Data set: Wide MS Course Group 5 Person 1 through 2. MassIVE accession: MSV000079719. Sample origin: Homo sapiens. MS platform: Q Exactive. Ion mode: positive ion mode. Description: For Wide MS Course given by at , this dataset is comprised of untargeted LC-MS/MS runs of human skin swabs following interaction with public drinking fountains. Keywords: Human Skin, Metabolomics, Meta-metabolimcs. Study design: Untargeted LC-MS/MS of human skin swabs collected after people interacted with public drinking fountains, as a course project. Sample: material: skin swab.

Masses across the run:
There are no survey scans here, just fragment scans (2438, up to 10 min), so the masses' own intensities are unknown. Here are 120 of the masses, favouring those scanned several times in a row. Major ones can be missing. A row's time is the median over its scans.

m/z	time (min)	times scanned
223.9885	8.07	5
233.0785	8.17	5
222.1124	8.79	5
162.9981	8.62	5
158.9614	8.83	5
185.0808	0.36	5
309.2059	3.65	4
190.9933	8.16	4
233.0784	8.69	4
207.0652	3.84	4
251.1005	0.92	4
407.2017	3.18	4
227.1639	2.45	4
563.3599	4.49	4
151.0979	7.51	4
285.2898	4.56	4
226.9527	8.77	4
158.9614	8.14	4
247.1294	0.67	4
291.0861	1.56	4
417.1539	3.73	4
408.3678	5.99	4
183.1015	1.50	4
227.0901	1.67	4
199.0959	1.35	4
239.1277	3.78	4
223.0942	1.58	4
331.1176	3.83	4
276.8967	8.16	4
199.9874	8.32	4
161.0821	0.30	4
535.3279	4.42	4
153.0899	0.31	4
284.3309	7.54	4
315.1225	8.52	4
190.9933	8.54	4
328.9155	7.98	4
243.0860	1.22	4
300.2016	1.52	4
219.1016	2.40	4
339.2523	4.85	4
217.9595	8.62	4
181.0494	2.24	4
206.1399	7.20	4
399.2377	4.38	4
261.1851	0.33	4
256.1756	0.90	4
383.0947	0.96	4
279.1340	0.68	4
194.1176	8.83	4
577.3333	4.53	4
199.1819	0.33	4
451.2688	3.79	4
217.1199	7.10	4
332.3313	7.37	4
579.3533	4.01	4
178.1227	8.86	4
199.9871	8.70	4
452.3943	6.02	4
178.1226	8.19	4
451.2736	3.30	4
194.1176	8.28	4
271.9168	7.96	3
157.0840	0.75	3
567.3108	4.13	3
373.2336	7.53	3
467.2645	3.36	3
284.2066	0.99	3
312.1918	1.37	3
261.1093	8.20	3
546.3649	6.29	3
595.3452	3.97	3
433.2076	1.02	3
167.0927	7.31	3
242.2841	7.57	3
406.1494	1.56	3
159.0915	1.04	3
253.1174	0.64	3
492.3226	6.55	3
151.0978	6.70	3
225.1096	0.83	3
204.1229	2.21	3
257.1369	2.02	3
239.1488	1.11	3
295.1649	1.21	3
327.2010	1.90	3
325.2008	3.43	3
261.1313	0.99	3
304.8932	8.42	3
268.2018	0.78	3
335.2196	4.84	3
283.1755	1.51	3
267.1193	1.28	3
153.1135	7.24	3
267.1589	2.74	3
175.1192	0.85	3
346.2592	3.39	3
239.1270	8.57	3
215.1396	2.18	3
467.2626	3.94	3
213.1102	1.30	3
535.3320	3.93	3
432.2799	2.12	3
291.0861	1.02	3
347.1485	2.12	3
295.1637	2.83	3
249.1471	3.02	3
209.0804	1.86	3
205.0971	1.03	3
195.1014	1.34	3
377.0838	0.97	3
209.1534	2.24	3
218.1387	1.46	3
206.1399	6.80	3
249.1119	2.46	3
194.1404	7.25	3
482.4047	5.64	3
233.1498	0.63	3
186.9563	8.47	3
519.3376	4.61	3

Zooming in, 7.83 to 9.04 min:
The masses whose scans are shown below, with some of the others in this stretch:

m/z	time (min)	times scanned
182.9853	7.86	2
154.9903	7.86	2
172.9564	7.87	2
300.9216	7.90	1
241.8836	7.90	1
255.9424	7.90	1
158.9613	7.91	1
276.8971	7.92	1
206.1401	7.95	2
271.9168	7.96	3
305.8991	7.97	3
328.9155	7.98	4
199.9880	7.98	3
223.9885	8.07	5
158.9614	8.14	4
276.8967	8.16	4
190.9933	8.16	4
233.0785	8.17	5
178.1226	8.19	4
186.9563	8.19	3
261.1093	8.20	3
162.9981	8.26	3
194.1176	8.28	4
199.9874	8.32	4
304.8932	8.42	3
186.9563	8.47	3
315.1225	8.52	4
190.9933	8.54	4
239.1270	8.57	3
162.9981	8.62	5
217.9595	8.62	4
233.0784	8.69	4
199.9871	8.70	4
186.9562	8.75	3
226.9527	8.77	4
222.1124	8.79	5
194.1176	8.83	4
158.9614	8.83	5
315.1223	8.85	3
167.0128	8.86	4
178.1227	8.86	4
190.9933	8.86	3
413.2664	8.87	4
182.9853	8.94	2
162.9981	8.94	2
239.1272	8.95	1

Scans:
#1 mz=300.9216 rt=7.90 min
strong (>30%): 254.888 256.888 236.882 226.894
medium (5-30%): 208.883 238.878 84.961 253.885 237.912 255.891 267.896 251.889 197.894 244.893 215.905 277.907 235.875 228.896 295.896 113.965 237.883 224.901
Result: Likely inorganic or metal-containing ion.

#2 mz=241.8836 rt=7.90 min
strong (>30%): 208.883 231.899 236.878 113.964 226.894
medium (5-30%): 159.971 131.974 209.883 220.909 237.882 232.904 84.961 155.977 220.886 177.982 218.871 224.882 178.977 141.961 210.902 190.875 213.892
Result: Likely inorganic or metal-containing ion.

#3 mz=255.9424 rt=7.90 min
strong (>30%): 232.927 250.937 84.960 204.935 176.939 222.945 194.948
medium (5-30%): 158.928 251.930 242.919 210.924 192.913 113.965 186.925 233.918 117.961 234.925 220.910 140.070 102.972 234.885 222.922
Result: Likely inorganic or metal-containing ion.

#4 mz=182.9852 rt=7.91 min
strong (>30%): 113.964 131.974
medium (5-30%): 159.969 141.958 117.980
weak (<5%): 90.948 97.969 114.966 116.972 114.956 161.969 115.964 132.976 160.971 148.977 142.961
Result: Likely inorganic or metal-containing ion.

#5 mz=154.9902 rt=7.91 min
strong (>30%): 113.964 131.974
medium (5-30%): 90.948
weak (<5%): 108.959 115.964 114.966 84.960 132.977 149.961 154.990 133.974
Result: Likely inorganic or metal-containing ion.

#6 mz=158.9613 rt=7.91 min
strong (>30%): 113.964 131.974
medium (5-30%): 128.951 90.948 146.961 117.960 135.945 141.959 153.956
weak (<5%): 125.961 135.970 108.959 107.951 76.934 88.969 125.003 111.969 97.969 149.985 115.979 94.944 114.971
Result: Likely salt cluster ion.

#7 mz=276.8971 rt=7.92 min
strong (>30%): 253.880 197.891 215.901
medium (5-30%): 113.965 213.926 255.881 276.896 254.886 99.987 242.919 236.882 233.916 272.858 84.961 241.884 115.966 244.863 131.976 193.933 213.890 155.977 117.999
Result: Likely inorganic or metal-containing ion.

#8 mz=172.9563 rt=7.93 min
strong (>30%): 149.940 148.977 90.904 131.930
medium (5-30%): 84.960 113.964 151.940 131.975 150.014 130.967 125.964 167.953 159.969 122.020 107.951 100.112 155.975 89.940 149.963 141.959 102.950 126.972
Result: Likely inorganic or metal-containing ion.

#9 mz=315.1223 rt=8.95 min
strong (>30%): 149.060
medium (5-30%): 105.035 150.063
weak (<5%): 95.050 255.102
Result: Tentatively Diethylene glycol dibenzoate, O=C(OCCOCCOC(=O)c1ccccc1)c1ccccc1 (C18H18O5, [M+H]+).
Fragment ions:
  149.060: C9H9O2+ (C9H10O3 lost)
Ranked candidates for C18H18O5 [M+H]+:
  Diethylene glycol dibenzoate, O=C(OCCOCCOC(=O)c1ccccc1)c1ccccc1: 57%
  something else: 43%

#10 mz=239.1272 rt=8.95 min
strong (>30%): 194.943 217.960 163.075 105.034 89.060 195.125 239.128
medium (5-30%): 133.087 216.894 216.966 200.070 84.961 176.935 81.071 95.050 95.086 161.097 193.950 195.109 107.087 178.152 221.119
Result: Ion formula probably C13H19O4+. This spectrum alone may not be enough to confirm it. Much of the strong signal is not assigned to this ion.

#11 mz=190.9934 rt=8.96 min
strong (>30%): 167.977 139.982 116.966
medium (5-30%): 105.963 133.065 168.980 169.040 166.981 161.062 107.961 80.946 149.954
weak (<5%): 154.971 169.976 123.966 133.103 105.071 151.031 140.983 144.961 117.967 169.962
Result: Likely inorganic or metal-containing ion.

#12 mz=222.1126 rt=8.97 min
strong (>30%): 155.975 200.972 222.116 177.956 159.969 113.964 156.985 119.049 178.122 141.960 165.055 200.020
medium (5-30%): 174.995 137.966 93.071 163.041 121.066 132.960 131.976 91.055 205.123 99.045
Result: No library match. No formula scored well. Mass differences fit CO2 to 178.122, C5H7NO3 to 93.071. Small ions: 91.055 C7H7+.

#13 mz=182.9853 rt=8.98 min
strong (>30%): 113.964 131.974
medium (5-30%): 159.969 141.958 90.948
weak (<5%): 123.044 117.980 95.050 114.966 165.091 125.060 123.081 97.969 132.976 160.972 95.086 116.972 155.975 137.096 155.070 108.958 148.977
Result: Likely inorganic or metal-containing ion.

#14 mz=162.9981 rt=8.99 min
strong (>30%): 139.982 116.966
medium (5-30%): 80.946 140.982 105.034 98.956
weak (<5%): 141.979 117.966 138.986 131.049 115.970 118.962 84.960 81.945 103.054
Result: Likely inorganic or metal-containing ion.

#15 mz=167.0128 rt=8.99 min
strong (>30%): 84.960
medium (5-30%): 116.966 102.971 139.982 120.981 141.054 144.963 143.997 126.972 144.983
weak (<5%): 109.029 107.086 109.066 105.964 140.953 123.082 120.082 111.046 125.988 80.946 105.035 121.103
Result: Likely inorganic or metal-containing ion.

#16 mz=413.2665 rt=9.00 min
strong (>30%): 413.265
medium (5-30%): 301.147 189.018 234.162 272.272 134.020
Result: Ion formula C24H38NaO4+; adduct and structure open.

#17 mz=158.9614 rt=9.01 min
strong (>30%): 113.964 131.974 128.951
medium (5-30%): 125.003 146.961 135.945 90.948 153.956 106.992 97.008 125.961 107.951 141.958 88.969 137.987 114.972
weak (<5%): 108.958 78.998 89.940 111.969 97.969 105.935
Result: Likely salt cluster ion.

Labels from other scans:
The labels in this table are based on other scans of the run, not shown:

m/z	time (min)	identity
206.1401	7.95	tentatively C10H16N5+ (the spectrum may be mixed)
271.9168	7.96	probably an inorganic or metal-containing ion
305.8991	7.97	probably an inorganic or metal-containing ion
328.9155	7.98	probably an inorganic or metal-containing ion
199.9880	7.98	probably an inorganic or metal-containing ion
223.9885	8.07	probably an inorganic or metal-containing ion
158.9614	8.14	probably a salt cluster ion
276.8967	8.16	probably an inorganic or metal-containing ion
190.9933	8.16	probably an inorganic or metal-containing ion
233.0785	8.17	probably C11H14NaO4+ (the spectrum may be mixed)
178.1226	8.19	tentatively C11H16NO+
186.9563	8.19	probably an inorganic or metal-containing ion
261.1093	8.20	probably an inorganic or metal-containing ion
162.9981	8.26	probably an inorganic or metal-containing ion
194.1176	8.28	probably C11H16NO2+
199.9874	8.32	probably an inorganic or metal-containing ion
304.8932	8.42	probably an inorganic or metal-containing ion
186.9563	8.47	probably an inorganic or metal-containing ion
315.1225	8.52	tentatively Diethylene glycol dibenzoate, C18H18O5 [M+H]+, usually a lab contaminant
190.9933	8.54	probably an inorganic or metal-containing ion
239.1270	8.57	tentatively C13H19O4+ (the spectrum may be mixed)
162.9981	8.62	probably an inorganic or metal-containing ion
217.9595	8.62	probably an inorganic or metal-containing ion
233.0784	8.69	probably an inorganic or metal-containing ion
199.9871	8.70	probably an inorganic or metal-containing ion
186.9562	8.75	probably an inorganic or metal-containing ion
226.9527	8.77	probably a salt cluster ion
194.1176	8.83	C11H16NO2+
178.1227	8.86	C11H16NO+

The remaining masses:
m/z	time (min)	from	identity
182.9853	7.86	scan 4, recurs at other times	probably an inorganic or metal-containing ion (perhaps background, or a peak's tail)
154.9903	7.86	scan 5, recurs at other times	probably an inorganic or metal-containing ion (perhaps background, or a peak's tail)
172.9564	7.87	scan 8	probably an inorganic or metal-containing ion
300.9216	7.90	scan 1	probably an inorganic or metal-containing ion
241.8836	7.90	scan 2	probably an inorganic or metal-containing ion
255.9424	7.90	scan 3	probably an inorganic or metal-containing ion
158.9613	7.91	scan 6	probably a salt cluster ion
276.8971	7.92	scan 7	probably an inorganic or metal-containing ion
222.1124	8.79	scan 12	not assigned
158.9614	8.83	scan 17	probably a salt cluster ion
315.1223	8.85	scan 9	tentatively Diethylene glycol dibenzoate, C18H18O5 [M+H]+, usually a lab contaminant
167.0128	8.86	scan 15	probably an inorganic or metal-containing ion
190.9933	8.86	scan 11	probably an inorganic or metal-containing ion
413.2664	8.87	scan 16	probably C24H38NaO4+
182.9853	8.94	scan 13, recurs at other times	probably an inorganic or metal-containing ion (perhaps background, or a peak's tail)
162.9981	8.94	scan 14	probably an inorganic or metal-containing ion
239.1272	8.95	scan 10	tentatively C13H19O4+ (the spectrum may be mixed)